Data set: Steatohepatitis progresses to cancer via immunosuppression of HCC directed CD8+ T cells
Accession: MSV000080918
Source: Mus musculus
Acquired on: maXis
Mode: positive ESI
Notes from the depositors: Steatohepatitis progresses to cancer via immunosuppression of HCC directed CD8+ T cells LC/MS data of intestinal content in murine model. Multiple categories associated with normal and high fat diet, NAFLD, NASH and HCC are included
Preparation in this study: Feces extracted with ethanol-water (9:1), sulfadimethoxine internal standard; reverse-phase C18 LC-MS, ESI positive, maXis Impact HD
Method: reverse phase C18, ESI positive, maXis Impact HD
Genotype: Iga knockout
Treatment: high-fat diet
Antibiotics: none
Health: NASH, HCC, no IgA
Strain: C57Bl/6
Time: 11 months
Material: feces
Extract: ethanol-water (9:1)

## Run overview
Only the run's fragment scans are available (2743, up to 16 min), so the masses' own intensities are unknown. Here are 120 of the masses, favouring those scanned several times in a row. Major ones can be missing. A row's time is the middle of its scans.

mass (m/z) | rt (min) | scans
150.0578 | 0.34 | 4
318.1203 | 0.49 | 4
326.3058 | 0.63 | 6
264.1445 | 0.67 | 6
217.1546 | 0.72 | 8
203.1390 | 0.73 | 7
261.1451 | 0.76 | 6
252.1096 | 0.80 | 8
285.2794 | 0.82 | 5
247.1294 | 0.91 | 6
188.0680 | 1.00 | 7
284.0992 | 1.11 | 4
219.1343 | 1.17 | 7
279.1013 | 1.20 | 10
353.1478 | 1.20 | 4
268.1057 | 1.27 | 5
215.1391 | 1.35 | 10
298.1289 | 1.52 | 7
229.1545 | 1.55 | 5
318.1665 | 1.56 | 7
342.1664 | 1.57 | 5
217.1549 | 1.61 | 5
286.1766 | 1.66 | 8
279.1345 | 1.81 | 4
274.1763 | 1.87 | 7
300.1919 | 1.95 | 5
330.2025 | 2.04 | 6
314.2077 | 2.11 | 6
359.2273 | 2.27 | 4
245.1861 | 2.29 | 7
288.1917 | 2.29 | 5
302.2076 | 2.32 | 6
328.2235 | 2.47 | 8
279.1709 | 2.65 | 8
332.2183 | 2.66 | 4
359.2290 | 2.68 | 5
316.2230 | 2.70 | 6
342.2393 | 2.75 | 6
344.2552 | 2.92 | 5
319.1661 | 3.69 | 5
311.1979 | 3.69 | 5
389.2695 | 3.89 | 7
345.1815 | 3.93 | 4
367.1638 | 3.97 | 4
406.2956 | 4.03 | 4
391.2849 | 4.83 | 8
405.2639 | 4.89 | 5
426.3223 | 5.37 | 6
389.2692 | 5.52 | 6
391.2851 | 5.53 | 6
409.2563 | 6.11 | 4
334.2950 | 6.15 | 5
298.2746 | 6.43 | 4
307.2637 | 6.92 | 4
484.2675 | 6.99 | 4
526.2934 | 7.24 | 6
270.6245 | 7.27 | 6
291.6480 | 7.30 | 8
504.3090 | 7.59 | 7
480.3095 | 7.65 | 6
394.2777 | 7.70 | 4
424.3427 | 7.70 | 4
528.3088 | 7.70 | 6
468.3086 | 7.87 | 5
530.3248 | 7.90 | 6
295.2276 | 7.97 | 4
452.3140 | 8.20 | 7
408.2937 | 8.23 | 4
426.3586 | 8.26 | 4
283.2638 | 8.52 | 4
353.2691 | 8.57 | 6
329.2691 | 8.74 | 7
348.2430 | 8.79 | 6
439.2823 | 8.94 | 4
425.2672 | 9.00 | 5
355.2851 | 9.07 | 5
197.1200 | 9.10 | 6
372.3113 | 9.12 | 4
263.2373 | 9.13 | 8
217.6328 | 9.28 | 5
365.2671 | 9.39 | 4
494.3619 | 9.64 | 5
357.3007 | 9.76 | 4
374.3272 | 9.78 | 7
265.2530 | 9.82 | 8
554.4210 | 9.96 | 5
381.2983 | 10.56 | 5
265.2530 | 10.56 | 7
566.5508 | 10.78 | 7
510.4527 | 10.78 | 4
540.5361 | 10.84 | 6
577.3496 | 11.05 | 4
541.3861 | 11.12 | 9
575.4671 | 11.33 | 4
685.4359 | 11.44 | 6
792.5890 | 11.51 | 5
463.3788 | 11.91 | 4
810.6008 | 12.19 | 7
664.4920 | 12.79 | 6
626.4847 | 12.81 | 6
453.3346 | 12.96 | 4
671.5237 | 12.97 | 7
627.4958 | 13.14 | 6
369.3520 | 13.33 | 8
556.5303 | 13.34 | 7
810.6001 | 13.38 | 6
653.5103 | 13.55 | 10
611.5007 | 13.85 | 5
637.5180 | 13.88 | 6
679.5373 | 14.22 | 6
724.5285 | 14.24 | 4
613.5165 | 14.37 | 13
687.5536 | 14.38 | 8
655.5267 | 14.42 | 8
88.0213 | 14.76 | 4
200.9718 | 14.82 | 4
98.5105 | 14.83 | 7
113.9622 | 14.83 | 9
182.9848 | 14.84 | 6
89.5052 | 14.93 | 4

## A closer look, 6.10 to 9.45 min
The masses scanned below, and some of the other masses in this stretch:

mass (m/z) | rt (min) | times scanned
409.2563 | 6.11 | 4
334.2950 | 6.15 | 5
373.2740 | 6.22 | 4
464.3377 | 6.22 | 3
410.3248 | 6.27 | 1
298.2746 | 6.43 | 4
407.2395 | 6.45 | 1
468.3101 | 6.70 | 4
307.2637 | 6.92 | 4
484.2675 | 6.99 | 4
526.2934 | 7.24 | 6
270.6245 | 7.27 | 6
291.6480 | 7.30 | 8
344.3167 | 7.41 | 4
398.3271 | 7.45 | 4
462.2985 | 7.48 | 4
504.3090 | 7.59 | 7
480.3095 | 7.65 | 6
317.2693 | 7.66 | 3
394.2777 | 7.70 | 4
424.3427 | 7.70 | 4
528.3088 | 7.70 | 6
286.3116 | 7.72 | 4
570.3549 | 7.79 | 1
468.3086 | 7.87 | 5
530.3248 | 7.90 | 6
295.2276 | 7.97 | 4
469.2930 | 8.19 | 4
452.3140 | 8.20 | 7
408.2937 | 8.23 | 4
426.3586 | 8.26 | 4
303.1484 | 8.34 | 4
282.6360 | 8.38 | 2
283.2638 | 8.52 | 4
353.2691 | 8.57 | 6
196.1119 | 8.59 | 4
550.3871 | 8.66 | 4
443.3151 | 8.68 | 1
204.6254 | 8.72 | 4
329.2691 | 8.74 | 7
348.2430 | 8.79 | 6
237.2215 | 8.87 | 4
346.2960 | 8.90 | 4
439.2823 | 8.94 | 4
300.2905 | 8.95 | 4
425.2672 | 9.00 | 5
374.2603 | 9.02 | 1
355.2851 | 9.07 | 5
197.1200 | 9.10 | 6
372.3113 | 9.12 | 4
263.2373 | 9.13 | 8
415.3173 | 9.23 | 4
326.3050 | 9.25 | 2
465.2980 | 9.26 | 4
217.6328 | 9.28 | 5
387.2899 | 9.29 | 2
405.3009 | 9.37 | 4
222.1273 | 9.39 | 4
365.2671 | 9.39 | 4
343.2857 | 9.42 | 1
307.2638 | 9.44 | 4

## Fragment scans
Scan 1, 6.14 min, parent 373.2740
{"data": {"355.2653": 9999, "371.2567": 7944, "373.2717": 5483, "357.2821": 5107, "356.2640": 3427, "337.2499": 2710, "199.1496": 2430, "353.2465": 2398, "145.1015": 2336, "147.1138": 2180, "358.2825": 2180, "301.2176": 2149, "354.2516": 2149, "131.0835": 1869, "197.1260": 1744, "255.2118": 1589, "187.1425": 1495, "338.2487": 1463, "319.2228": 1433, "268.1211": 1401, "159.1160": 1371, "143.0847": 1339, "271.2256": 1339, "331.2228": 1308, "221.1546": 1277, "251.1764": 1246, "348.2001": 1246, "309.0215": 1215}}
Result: The ion is C24H37O3+.

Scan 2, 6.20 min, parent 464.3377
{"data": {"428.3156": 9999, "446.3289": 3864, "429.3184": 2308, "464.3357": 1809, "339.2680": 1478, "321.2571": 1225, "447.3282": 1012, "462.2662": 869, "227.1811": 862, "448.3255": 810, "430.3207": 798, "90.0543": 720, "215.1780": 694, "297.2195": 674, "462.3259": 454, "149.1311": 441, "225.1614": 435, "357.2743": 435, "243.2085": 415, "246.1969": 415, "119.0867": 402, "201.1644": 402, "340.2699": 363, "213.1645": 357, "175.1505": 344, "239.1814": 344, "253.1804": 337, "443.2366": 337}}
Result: Tentatively Ala-DCA, CC(NC(=O)CCC(C)C1CCC2C3CCC4CC(O)CCC4(C)C3CC(O)C12C)C(=O)O or a related isomer (C27H45NO5, [M+H]+). Estimated probability 0.53. Class: Steroids and steroid derivatives. A better scan would help confirm this.
Peaks: m/z 90.0543 C3H8NO2+; m/z 149.1311 C11H17+; m/z 215.1780 C16H23+; m/z 321.2571 C24H33+; m/z 339.2680 C24H35O+; m/z 428.3156 C27H42NO3+ (2 H2O lost); m/z 464.3357 precursor

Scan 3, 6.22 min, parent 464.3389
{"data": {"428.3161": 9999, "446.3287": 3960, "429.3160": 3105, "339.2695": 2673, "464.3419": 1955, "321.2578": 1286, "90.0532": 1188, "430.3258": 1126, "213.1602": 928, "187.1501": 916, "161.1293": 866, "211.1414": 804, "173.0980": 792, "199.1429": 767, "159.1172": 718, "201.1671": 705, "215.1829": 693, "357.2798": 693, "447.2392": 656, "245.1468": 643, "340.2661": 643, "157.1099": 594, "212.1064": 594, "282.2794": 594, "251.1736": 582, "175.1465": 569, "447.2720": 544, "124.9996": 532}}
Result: C27H46NO5+; most likely C27H45NO5 as [M+H]+. No structure assigned.

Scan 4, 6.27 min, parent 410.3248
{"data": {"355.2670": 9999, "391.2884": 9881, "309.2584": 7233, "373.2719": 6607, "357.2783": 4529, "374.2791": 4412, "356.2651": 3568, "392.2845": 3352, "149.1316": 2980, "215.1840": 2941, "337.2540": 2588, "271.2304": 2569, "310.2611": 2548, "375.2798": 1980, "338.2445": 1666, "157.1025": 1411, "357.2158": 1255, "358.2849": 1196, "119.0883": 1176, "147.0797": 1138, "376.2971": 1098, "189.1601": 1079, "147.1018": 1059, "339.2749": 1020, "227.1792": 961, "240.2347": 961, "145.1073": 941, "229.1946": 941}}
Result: Tentative composition C24H44NO4+. A better scan would help confirm this. Much of the strong signal is not assigned to this ion.

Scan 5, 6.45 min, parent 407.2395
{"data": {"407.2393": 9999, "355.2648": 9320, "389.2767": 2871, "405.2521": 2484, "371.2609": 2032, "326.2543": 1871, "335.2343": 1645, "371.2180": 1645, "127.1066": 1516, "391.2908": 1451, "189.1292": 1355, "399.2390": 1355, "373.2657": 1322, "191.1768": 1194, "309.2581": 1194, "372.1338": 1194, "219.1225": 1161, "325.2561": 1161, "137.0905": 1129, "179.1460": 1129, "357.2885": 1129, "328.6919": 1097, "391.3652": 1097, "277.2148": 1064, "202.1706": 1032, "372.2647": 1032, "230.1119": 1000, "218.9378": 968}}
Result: Precursor loses HCl to 371.2609, 2 H2O to 371.2180. Formula: undetermined. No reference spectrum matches.

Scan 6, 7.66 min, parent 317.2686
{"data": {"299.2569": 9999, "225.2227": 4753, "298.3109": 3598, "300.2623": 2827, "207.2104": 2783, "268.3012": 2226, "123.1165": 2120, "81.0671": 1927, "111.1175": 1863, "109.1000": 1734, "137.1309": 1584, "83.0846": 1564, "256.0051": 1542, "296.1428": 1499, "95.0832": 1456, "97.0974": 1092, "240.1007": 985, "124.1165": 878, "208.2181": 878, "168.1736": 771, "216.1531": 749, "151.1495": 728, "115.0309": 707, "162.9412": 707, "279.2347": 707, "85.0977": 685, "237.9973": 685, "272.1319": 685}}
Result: A weak lead: MG 15:0, C18H36O4, [M+H]+.

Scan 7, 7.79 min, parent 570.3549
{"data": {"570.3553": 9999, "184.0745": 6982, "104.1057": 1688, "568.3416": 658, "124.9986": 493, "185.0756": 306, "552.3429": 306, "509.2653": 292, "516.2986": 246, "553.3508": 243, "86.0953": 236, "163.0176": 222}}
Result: C30H53NO7P+; most likely C30H52NO7P as [M+H]+. No structure assigned. A better scan would help confirm this. Estimated probability 0.92.
Peaks: m/z 124.9986 C2H6O4P+; m/z 552.3429 C30H51NO6P+ (H2O lost); m/z 570.3553 precursor

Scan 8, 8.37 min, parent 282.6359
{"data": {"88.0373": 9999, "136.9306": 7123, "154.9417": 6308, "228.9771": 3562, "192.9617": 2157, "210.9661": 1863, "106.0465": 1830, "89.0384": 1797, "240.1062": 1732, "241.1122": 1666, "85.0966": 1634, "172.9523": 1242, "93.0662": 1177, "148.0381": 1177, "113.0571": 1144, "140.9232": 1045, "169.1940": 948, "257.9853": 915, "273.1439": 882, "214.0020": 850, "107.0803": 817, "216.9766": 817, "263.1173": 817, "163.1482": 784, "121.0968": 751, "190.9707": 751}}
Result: Formula: undetermined. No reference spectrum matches.

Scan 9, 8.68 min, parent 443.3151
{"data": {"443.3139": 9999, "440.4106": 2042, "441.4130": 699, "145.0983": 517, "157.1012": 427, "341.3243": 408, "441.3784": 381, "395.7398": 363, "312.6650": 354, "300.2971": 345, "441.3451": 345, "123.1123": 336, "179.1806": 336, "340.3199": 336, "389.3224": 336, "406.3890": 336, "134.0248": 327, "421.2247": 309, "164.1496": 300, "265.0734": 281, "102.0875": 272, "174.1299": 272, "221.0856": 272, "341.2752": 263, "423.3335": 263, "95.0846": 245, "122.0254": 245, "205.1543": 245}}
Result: Tentative composition C26H44NaO4+. This ion alone may not settle the call.

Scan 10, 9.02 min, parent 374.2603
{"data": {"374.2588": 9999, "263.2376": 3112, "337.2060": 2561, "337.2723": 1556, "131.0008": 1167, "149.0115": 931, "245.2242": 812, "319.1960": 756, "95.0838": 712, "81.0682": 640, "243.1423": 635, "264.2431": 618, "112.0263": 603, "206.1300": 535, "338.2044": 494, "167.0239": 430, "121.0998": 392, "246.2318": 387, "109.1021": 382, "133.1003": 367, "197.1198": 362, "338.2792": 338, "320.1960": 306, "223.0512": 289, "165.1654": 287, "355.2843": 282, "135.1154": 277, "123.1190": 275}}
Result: Low-mass fragments fit 133.1003 C10H13+. Formula: undetermined. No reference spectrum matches.

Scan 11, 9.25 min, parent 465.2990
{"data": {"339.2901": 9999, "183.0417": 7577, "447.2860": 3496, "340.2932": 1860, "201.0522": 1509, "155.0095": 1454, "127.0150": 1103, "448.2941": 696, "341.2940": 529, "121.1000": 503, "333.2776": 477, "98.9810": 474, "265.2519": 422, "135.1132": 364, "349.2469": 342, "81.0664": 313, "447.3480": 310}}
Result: C23H46O7P+; most likely C23H45O7P as [M+H]+. No structure assigned. Estimated probability 0.95.
Candidates for C23H45O7P [M+H]+, with the chance of each: CCCCCCCCC=CCCCCCCCC(=O)OCC(O)COP(=O)(O)OCC (48%); CCCCCCCCC=CCCCCCCCC(=O)OCC(O)COP(=O)(OC)OC (19%); not listed (33%)
Peaks: m/z 121.1000 C9H13+; m/z 127.0150 C2H8O4P+; m/z 155.0095 C3H8O5P+; m/z 183.0417 C5H12O5P+; m/z 201.0522 C5H14O6P+; m/z 265.2519 C18H33O+; m/z 333.2776 C22H37O2+; m/z 447.2860 C23H44O6P+ (H2O lost)

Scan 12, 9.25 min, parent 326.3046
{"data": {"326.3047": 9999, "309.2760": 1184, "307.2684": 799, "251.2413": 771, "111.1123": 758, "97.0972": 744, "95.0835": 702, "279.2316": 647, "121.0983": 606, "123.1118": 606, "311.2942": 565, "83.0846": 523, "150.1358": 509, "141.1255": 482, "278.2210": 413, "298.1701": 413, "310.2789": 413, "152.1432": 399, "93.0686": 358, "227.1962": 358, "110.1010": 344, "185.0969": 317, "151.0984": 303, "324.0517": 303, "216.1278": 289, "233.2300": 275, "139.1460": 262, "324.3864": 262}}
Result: The ion is C20H40NO2+.

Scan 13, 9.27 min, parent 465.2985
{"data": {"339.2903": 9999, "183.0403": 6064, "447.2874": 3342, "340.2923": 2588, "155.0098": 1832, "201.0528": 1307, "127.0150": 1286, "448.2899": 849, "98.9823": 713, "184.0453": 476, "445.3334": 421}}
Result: Tentative composition C23H46O7P+. A better scan would help confirm this.

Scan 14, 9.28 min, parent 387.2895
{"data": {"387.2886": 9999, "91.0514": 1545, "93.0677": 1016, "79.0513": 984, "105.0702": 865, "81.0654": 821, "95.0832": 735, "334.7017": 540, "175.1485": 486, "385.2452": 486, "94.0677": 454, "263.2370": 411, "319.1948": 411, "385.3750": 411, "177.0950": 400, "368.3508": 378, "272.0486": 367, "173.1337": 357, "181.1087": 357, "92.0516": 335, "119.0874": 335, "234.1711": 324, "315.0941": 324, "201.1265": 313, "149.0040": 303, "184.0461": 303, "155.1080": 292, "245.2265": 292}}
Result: Tentative composition C25H39O3+.

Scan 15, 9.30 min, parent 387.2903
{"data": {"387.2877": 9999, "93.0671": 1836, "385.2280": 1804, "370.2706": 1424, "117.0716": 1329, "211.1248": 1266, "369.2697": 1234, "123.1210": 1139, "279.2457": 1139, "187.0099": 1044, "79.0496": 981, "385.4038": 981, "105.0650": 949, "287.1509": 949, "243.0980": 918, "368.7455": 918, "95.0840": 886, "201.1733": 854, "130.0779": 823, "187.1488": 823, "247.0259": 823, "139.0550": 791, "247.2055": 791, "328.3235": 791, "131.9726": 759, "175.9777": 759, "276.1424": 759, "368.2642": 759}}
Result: The ion is C25H39O3+. A better scan would help confirm this.

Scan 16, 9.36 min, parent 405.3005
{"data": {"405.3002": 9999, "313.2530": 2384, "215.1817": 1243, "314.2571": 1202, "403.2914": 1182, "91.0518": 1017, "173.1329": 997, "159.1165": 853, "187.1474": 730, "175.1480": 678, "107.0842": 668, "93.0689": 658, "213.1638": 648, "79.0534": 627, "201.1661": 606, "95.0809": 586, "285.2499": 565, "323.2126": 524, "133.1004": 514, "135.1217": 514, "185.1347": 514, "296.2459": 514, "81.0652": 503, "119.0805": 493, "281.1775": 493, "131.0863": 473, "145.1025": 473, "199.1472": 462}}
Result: The ion is C25H41O4+.

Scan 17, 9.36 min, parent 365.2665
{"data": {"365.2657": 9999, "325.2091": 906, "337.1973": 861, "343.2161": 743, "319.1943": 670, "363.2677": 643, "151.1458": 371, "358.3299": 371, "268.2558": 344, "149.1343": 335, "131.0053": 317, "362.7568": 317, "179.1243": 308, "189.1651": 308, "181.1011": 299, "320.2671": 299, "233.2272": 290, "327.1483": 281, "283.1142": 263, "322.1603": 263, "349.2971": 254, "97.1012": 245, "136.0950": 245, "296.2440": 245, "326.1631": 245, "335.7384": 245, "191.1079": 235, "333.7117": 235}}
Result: Tentative composition C20H38NaO4+. This ion alone may not settle the call.

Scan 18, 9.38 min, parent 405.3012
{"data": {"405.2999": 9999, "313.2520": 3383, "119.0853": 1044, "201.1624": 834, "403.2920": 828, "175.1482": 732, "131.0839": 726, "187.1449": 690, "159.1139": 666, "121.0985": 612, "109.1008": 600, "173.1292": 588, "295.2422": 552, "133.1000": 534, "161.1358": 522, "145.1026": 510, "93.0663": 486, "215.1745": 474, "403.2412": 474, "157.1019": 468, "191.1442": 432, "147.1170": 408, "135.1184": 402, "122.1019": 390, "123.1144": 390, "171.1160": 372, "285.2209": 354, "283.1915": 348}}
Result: A weak lead: MG 22:5, C25H40O4, [M+H]+.

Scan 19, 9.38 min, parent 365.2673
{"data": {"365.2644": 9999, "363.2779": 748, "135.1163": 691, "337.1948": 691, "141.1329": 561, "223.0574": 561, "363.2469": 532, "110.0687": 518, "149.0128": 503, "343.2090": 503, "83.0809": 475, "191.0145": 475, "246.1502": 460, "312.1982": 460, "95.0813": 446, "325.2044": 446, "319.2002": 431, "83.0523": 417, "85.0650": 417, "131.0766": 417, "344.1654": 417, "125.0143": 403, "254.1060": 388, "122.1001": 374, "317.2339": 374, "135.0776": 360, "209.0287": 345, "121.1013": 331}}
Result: Tentative composition C20H38NaO4+. This ion alone may not settle the call.

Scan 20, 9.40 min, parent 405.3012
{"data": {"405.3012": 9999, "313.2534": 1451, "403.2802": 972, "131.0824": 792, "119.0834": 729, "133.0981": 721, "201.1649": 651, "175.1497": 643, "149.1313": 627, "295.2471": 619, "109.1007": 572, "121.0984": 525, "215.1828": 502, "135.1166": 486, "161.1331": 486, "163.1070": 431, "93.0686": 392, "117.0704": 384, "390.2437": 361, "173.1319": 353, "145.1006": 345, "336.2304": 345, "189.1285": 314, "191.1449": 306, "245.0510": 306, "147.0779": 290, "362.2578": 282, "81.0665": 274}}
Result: Low-mass fragments fit 173.1319 C13H17+, 163.1070 C6H15N2O3+, 149.1313 C11H17+, 145.1006 C11H13+, 135.1166 C10H15+, 109.1007 C8H13+. Formula: undetermined. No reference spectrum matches.

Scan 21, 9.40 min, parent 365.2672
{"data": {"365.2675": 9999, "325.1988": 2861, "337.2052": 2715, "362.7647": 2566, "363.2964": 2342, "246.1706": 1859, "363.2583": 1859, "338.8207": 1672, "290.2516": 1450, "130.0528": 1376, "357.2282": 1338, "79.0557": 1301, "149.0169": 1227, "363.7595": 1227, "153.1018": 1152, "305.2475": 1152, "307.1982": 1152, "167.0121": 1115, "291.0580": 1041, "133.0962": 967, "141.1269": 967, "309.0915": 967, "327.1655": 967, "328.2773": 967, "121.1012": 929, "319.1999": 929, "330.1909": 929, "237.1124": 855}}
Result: Low-mass fragments fit 153.1018 C8H13N2O+, 141.1269 C9H17O+, 133.0962 C5H13N2O2+, 121.1012 C9H13+. Formula: undetermined. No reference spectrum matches.

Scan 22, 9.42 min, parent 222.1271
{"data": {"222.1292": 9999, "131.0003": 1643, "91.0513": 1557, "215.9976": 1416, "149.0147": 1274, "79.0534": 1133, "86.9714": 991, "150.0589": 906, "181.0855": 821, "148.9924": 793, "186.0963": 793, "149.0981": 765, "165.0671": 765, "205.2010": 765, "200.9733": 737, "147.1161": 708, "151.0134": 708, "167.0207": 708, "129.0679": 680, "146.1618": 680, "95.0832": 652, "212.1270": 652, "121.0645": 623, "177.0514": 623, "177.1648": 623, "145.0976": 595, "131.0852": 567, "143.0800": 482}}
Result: Formula: undetermined. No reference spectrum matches.

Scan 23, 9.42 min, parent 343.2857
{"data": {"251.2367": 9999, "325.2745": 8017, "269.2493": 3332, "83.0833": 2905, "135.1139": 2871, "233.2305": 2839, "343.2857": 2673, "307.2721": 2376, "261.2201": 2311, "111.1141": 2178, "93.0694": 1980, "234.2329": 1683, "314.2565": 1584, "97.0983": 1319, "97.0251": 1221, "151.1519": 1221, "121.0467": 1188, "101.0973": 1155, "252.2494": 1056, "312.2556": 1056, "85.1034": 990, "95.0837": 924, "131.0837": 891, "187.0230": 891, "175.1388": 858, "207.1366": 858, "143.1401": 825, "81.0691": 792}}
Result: A weak lead: MG 17:1, C20H38O4, [M+H]+.

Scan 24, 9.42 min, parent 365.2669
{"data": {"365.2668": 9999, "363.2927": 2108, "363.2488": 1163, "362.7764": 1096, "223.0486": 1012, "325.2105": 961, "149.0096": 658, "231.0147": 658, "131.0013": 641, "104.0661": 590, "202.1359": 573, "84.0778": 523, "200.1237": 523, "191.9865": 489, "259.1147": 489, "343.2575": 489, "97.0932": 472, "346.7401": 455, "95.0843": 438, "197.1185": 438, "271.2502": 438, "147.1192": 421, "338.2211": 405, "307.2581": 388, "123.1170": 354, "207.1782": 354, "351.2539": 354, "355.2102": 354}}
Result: Elutes with scan 23, and together they fit one molecule, C20H38O4, as [M+H]+ there and [M+Na]+ here. That would make the ion C20H38NaO4+.

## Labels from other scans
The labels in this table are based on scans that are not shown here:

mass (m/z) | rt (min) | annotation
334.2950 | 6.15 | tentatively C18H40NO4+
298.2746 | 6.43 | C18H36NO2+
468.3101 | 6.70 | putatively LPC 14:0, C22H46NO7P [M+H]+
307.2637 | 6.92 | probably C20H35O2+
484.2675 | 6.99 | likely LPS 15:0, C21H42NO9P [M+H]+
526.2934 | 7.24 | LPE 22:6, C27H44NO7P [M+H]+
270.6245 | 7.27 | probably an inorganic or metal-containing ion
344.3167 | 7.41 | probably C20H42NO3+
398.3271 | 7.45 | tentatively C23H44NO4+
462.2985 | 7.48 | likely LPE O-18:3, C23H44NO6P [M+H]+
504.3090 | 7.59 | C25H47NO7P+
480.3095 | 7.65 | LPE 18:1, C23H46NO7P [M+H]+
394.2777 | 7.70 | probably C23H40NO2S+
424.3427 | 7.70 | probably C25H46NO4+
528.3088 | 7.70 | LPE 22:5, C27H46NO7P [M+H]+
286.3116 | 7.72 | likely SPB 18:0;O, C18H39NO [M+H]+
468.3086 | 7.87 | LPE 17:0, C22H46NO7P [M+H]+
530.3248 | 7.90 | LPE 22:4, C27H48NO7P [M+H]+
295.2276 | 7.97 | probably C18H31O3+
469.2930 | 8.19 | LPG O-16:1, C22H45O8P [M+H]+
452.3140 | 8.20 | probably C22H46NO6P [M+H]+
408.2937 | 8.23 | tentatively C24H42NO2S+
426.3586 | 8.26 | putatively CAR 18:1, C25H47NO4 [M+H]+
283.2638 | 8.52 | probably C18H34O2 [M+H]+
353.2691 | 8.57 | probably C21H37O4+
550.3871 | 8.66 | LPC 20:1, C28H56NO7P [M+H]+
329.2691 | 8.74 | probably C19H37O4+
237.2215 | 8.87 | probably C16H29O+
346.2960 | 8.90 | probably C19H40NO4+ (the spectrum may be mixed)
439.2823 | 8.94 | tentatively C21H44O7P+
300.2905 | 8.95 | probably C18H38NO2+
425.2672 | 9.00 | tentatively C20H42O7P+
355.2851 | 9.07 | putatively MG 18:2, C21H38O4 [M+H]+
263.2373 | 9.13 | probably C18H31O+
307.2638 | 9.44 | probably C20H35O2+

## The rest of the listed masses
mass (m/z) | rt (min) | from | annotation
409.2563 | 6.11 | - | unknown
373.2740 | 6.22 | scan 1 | probably C24H37O3+
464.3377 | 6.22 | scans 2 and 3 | tentatively Ala-DCA or an isomer, C27H45NO5 [M+H]+
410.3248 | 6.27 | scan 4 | tentatively C24H44NO4+ (the spectrum may be mixed)
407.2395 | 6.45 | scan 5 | unknown
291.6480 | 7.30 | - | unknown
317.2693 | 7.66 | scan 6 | tentatively MG 15:0, C18H36O4 [M+H]+
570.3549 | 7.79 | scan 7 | probably C30H52NO7P [M+H]+
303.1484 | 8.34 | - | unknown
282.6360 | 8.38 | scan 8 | unknown
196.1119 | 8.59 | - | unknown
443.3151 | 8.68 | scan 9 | tentatively C26H44NaO4+
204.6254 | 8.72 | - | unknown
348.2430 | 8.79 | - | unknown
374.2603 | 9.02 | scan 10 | unknown
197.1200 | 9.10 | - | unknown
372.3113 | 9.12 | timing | probably [M+NH4]+ of the molecule that gives 355.2851 (putatively MG 18:2)
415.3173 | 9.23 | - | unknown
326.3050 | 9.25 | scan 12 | probably C20H40NO2+
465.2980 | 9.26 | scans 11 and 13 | probably C23H45O7P [M+H]+
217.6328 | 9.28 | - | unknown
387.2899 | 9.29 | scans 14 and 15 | tentatively C25H39O3+
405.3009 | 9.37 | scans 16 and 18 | tentatively MG 22:5, C25H40O4 [M+H]+
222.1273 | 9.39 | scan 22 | unknown
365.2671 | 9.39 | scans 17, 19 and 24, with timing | probably [M+Na]+ of the molecule that gives 343.2857 (tentatively MG 17:1)
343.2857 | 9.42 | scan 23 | tentatively MG 17:1, C20H38O4 [M+H]+

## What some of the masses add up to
- At 9.07 min, 2 masses probably come from one molecule, putatively MG 18:2 (C21H38O4): 355.2851 [M+H]+ and 372.3113 [M+NH4]+.
- At 9.42 min, 2 masses probably come from one molecule, tentatively MG 17:1 (C20H38O4): 343.2857 [M+H]+ and 365.2671 [M+Na]+.